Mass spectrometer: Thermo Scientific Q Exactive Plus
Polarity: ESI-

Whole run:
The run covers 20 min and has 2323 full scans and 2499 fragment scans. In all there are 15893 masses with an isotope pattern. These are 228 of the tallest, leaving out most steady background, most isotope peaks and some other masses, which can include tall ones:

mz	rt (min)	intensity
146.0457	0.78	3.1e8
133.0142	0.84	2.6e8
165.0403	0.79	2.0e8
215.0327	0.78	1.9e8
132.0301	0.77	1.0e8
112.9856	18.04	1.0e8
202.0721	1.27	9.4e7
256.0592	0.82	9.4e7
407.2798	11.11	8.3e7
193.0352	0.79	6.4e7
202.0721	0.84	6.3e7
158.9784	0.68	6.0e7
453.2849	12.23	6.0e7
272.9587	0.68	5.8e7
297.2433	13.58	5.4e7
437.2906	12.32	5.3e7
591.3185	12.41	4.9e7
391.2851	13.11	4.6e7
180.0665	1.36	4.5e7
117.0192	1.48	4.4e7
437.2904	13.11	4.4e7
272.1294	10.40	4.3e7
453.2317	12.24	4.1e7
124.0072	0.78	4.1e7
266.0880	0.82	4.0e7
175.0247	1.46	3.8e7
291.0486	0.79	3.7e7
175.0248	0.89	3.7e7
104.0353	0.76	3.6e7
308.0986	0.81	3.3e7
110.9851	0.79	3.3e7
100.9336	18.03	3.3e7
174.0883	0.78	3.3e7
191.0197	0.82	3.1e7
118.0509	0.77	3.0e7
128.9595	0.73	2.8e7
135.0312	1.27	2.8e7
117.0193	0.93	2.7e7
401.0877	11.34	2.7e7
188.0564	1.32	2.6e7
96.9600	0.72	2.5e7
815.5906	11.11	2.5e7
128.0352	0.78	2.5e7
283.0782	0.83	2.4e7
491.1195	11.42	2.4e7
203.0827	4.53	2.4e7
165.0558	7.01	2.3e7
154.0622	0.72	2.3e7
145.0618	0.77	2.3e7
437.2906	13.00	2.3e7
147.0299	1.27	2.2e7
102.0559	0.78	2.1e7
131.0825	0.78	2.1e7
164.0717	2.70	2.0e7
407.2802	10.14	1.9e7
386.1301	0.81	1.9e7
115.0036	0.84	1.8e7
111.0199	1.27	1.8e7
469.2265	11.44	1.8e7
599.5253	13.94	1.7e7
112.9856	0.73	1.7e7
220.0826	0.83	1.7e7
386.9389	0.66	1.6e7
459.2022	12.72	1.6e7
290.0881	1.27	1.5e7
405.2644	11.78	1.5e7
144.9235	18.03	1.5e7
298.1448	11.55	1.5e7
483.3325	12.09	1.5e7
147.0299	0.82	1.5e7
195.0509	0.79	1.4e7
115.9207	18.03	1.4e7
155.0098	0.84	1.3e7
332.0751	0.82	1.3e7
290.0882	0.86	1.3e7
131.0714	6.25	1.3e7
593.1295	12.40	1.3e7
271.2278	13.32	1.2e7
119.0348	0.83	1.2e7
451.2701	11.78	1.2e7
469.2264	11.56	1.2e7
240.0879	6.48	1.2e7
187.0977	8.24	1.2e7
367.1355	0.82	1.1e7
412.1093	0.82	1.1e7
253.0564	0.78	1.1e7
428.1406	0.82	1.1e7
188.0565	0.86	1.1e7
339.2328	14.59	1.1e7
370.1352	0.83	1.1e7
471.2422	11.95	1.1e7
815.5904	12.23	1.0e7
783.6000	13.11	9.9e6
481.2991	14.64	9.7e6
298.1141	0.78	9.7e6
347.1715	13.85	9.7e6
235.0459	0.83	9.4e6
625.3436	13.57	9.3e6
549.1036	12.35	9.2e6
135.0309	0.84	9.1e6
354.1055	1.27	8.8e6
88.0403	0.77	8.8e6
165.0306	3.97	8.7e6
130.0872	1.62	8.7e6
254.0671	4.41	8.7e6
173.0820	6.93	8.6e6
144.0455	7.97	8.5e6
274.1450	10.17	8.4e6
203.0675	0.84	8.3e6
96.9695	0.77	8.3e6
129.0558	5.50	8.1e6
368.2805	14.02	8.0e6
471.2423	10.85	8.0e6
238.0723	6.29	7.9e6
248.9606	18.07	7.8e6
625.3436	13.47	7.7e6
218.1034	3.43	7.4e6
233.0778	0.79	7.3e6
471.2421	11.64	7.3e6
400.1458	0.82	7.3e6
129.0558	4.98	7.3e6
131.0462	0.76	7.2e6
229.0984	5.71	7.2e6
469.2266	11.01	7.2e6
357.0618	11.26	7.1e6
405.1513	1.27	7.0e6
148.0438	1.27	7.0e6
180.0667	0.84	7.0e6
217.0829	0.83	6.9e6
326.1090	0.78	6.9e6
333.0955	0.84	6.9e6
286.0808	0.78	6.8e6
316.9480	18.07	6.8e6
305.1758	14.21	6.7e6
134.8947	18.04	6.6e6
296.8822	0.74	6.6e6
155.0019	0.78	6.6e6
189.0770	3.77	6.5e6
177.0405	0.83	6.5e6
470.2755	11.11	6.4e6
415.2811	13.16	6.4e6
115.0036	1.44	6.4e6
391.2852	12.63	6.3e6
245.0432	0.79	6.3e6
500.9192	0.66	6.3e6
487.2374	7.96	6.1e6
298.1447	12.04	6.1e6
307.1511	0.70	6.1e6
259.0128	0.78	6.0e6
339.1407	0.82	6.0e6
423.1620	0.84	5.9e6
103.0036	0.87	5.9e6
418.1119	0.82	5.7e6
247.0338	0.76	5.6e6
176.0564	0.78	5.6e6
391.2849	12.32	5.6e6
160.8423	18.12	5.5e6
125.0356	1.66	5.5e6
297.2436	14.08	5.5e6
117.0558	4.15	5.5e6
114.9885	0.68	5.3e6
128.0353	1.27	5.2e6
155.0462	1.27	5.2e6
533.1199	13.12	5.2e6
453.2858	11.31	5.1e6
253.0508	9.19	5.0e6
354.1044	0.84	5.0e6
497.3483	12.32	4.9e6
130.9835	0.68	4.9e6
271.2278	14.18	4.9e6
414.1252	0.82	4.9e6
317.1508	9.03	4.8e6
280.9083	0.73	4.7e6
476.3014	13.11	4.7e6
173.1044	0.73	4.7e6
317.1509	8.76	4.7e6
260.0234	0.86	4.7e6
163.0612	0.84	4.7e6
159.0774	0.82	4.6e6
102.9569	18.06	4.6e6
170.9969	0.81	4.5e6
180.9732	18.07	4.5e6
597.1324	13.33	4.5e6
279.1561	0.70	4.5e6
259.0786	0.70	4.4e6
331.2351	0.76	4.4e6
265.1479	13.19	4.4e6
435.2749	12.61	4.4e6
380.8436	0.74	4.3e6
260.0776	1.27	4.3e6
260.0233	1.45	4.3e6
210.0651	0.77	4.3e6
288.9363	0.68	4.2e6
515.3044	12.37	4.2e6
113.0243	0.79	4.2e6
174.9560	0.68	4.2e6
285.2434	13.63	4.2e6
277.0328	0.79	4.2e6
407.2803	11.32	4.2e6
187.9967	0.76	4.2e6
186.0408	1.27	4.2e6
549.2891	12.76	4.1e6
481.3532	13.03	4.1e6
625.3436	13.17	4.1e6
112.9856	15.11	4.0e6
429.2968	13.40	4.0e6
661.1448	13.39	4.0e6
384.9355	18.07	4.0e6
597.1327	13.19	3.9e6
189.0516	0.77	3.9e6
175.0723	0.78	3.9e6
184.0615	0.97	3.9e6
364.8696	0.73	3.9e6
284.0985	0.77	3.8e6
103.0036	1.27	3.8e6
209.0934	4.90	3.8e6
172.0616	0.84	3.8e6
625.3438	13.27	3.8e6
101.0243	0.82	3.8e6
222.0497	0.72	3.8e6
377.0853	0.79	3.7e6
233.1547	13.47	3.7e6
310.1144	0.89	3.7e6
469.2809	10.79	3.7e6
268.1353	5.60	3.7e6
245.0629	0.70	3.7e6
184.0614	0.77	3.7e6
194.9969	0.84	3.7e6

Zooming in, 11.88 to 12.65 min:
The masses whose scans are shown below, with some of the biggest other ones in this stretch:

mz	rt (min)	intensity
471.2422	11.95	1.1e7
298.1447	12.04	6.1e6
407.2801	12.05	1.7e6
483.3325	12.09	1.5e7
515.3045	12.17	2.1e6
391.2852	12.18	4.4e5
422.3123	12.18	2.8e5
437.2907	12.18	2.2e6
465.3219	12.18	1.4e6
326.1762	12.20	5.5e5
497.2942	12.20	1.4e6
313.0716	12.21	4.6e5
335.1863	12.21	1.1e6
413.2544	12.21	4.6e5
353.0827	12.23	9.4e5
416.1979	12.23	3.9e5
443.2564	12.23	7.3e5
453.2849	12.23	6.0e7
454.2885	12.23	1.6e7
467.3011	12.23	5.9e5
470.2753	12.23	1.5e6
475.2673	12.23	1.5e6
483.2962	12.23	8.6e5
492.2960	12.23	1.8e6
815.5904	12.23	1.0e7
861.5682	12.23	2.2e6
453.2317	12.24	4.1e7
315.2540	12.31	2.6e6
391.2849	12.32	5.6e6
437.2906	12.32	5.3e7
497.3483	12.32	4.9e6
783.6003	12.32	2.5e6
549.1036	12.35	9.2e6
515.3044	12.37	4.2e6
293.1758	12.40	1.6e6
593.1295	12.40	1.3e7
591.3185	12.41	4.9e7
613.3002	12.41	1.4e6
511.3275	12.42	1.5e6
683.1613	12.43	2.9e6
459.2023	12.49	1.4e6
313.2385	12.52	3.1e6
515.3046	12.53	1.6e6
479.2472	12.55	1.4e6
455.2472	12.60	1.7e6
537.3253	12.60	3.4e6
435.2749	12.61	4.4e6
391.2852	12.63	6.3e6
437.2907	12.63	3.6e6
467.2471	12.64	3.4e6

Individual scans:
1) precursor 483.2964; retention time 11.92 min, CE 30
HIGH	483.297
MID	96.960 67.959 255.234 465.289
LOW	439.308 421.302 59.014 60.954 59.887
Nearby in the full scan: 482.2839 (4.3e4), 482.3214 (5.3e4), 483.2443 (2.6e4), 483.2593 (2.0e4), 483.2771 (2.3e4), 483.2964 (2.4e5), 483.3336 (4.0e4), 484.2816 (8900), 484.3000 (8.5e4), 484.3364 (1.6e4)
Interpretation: Ion formula probably C26H43O8-. A better scan would help confirm this.

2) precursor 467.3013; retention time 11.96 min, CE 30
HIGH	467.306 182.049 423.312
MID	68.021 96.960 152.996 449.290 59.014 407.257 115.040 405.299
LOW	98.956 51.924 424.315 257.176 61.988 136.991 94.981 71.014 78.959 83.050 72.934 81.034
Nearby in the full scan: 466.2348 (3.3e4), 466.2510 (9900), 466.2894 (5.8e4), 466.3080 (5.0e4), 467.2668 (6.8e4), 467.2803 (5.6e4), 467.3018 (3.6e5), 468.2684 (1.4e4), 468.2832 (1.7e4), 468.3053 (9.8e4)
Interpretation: Neutral losses: H2O to 449.290, CO2 to 423.312.

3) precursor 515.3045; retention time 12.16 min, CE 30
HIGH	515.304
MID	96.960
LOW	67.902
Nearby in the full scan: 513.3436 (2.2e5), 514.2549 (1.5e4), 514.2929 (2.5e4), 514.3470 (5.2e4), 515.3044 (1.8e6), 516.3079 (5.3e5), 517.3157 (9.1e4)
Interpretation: Ion C27H47O7S-, likely [M-H]- of C27H48O7S; structure open. Estimated probability 0.87. Likely class: Steroids and steroid derivatives. A better scan would help confirm this.
Chance of each structure for C27H48O7S [M-H]-: CC(CO)CCCC(C)C1CCC2C3C(O)CC4C(O)C(OS(=O)(=O)O)CCC4(C)C3CCC12C: 0.12; CC(CCCC(C)C1CCC2C3C(O)CC4C(O)C(O)CCC4(C)C3CCC12C)COS(=O)(=O)O: 0.09; CC(C)C(CCC(C)C1CC(O)C2C3CC(O)C4CC(O)CCC4(C)C3CCC12C)OS(=O)(=O)O: 0.05; CC(CCCC(C)C1CCC2C1(C)CCC1C3(C)CCC(O)CC3CC(O)C12O)COS(=O)(=O)O: 0.04; other: 0.70
Annotated peaks: 515.304 = precursor; 96.960 = HO4S-

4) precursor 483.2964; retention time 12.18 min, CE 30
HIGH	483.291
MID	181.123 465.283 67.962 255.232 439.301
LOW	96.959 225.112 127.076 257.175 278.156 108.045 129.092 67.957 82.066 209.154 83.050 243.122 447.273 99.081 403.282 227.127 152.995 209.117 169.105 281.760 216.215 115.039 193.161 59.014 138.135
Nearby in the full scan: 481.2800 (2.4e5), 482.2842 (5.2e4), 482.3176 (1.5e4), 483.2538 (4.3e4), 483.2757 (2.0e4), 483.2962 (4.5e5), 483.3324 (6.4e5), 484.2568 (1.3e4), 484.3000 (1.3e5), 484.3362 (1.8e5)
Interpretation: Unknown. The spectrum may be mixed.

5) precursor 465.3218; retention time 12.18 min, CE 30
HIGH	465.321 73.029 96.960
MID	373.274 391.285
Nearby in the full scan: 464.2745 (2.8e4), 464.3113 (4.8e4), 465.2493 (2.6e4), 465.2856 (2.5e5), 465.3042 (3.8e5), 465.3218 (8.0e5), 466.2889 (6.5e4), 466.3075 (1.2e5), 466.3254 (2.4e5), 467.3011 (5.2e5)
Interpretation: Ion formula probably C27H45O6-. Estimated probability 0.57.
Chance of each structure for C27H46O6 [M-H]-: CC(CCC(O)C(C)C(=O)O)C1CCC2C3C(O)CC4CC(O)CCC4(C)C3CC(O)C12C: 0.07; CC(CCC(O)C(C)C(=O)O)C1CCC2C3CC(O)C4CC(O)CCC4(C)C3CC(O)C12C: 0.07; CC(CCC(O)C(C)C(=O)O)C1C(O)CC2C3C(O)CC4CC(O)CCC4(C)C3CCC21C: 0.04; other: 0.82
Annotated peaks: 465.321 = precursor; 391.285 = C24H39O4- loss of C3H6O2; 373.274 = C24H37O3- loss of C3H8O3; 73.029 = C3H5O2-

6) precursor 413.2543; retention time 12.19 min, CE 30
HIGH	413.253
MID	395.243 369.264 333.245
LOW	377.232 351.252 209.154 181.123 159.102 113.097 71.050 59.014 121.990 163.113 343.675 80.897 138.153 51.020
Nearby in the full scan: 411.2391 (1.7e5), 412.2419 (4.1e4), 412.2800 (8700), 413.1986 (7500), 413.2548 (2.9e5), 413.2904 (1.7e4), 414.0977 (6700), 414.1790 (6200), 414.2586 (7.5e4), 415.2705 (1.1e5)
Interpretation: Ion C22H37O7-, likely [M-H]- of C22H38O7; structure open. Estimated probability 0.96. Likely class: Fatty Acyls.
Annotated peaks: 413.253 = precursor; 395.243 = C22H35O6- loss of H2O; 377.232 = C22H33O5- loss of 2 H2O; 369.264 = C21H37O5- loss of CO2; 209.154 = C13H21O2-; 181.123 = C11H17O2-; 163.113 = C11H15O-; 159.102 = C8H15O3-; 113.097 = C7H13O-; 71.050 = C4H7O-; 59.014 = C2H3O2-

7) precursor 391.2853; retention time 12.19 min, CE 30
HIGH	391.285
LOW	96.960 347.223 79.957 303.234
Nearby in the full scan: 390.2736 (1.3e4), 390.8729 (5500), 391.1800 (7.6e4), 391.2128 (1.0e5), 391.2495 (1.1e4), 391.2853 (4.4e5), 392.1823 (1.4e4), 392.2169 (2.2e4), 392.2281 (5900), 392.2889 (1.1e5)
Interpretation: Ion formula probably C24H39O4-.

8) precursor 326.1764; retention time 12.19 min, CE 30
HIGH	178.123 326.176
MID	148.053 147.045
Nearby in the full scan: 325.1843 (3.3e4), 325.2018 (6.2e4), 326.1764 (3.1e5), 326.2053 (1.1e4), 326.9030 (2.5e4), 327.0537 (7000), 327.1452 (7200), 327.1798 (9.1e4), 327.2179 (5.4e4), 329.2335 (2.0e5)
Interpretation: Ion C20H24NO3-, likely [M-H]- of C20H25NO3; structure open. Estimated probability 0.81.
Chance of each structure for C20H25NO3 [M-H]-: CCCC=CC=CC1CCC(=O)N1CCc1ccc(C(=O)O)cc1: 0.16; CCC(C)=CC=CC1CCC(=O)N1CCc1ccc(C(=O)O)cc1: 0.03; other: 0.81
Annotated peaks: 326.176 = precursor; 178.123 = C11H16NO- loss of C9H8O2; 148.053 = C9H8O2-•; 147.045 = C9H7O2- loss of C11H17NO

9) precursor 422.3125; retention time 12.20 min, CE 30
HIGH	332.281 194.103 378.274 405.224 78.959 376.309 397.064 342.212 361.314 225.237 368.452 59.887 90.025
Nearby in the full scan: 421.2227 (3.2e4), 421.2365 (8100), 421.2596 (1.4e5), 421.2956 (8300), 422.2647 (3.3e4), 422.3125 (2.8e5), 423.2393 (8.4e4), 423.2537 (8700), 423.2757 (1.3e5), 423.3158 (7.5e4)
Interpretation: Ion formula probably C21H44NO7-. A better scan would help confirm this.

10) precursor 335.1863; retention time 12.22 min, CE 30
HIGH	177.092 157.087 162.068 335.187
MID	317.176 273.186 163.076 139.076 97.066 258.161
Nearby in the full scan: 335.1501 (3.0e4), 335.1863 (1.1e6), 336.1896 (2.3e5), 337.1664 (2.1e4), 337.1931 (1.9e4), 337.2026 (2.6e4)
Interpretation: Composition C19H27O5-; not identified further. Estimated probability 1.00.
Annotated peaks: 335.187 = precursor; 317.176 = C19H25O4- loss of H2O; 273.186 = C18H25O2- loss of CH2O3; 177.092 = C11H13O2- loss of C8H14O3; 163.076 = C10H11O2- loss of C9H16O3; 162.068 = C10H10O2-•; 157.087 = C8H13O3- loss of C11H14O2; 139.076 = C8H11O2- loss of C11H16O3; 97.066 = C6H9O-

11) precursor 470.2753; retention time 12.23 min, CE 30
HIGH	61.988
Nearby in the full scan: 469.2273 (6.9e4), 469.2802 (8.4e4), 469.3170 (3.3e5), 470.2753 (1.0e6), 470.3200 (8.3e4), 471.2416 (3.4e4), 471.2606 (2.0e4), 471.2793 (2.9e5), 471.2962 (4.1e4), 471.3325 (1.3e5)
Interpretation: Ion formula probably C24H40NO8-. A better scan would help confirm this. Estimated probability 0.72.

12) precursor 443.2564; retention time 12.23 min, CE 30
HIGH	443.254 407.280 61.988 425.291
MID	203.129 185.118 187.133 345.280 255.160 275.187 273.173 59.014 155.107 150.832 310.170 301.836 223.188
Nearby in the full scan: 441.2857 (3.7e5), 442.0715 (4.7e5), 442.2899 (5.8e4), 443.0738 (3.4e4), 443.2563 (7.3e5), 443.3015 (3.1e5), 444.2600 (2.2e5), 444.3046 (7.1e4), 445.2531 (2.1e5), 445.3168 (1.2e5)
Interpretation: Ion formula probably C24H40ClO5-. Estimated probability 0.69. Likely class: Steroids and steroid derivatives. A better scan would help confirm this.
Annotated peaks: 443.254 = precursor; 407.280 = C24H39O5- loss of HCl; 345.280 = C23H37O2- loss of CH3ClO3; 275.187 = C14H27O5- loss of C10H13Cl; 255.160 = C14H23O4- loss of C10H17ClO; 203.129 = C10H19O4-; 187.133 = C10H19O3-; 185.118 = C10H17O3-; 155.107 = C9H15O2-; 59.014 = C2H3O2-

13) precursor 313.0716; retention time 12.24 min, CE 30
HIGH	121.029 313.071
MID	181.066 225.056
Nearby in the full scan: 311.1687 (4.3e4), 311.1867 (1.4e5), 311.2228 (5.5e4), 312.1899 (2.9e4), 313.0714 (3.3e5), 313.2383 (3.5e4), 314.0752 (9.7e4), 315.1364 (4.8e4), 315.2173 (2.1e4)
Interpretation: Ion C17H13O6-, likely [M-H]- of C17H14O6; structure open. Estimated probability 0.98.
Annotated peaks: 313.071 = precursor; 225.056 = C14H9O3- loss of C3H4O3; 181.066 = C13H9O- loss of C4H4O5; 121.029 = C7H5O2- loss of C10H8O4

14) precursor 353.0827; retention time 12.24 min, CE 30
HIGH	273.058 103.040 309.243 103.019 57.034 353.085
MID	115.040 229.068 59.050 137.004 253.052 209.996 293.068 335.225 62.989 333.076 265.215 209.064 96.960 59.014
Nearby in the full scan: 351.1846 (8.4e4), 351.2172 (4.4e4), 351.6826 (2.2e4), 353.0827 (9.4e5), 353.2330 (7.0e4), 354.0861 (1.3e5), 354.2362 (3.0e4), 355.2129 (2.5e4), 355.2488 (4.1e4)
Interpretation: Unassigned.

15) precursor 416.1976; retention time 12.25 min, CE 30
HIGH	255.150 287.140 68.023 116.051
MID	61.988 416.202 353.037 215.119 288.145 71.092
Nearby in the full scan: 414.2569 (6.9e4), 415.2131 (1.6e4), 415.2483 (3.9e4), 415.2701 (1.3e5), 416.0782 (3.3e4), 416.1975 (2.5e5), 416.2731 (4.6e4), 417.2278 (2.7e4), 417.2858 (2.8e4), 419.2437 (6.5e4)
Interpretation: Composition C25H26N3O3-; not identified further. Estimated probability 0.97.
Annotated peaks: 416.202 = precursor; 287.140 = C16H19N2O3- loss of C9H7N; 255.150 = C16H19N2O- loss of C9H7NO2; 215.119 = C13H15N2O-; 116.051 = C8H6N-

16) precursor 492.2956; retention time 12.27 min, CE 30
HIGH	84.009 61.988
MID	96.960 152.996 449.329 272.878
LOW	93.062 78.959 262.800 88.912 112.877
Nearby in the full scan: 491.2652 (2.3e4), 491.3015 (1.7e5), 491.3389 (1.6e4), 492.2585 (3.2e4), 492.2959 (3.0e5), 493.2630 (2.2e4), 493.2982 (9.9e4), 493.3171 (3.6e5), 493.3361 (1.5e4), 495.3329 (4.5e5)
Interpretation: Ion formula probably C27H42NO7-. Another ion of the same compound would help confirm this. Estimated probability 0.61.
Annotated peaks: 84.009 = C3H2NO2-

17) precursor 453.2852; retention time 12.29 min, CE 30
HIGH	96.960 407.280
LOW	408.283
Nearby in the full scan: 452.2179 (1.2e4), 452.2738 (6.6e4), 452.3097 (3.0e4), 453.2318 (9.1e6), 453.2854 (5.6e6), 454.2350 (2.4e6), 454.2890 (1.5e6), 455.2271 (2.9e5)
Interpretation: Elutes with scan 12, and together they fit one molecule, C24H40O5, as [M+Cl]- there and [M+HCOO]- here. The ion is then C25H41O7-.

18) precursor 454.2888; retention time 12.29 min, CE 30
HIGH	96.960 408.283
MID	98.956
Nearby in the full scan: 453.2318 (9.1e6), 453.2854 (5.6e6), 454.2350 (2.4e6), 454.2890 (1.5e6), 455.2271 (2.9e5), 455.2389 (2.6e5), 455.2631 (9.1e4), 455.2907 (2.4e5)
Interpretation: Composition C25H41O7-; not identified further. What was isolated is the M+1 isotope of that ion. The spectrum may be mixed.

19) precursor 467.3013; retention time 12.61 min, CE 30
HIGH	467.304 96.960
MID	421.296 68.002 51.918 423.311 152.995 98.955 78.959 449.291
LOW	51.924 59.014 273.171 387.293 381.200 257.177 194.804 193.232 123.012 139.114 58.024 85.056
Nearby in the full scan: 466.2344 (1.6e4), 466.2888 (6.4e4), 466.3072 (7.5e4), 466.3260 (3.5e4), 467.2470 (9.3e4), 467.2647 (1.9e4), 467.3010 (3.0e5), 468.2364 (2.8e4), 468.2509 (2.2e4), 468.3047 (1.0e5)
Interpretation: Ion formula probably C27H45O4S-. What was isolated is the M+2 isotope of that ion.

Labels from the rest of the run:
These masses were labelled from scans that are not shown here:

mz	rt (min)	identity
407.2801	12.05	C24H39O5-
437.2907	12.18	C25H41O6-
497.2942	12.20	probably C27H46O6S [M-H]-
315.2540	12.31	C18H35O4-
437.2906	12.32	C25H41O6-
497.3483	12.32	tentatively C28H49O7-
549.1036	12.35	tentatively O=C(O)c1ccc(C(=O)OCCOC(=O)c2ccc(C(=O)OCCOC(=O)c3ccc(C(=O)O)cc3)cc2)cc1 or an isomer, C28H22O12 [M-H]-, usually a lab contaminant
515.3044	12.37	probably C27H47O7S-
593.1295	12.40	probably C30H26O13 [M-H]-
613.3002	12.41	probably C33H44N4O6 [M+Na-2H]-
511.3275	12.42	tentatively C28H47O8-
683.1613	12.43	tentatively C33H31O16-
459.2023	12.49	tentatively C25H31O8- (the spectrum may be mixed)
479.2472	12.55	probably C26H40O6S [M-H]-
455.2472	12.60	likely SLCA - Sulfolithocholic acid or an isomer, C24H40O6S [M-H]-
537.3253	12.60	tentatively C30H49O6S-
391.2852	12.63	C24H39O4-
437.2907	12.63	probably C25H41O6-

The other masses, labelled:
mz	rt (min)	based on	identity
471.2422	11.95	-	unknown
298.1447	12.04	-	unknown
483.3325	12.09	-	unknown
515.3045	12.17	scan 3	probably C27H48O7S [M-H]-
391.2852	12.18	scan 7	tentatively C24H39O4-
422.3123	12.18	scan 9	tentatively C21H44NO7-
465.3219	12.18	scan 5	tentatively C27H45O6-
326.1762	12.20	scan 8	probably C20H25NO3 [M-H]-
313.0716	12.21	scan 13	probably C17H14O6 [M-H]-
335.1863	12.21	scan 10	C19H27O5-
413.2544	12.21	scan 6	probably C22H38O7 [M-H]-
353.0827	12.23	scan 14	unknown
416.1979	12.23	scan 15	C25H26N3O3-
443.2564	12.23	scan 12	tentatively C24H40ClO5-, which with 453.2849, 470.2753 and 475.2673 fits [M+Cl]- of C24H40O5
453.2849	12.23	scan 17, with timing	probably [M+HCOO]- of the molecule that gives 443.2564 (tentatively C24H40O5)
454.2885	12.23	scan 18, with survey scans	probably an isotope peak of 453.2849
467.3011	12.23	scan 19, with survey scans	probably an isotope peak of 465.3042
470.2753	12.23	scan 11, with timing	probably [M+NO3]- of the molecule that gives 443.2564 (tentatively C24H40O5)
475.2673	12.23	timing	probably [M-H+HCOONa]- of the molecule that gives 443.2564 (tentatively C24H40O5)
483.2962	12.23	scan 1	tentatively C26H43O8-
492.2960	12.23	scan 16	tentatively C27H42NO7-
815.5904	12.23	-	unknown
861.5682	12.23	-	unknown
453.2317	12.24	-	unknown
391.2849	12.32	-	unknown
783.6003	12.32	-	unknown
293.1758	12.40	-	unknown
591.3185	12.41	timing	probably [M-H]- of the molecule that gives 613.3002 (C33H44N4O6)
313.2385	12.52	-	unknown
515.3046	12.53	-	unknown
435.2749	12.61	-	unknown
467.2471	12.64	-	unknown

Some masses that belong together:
- At 12.23 min, 4 masses probably come from one molecule, C24H40O5: 443.2564 [M+Cl]-, 453.2849 [M+HCOO]-, 470.2753 [M+NO3]- and 475.2673 [M-H+HCOONa]-.
- At 12.41 min, 2 masses probably come from one molecule, C33H44N4O6: 613.3002 [M+Na-2H]- and 591.3185 [M-H]-.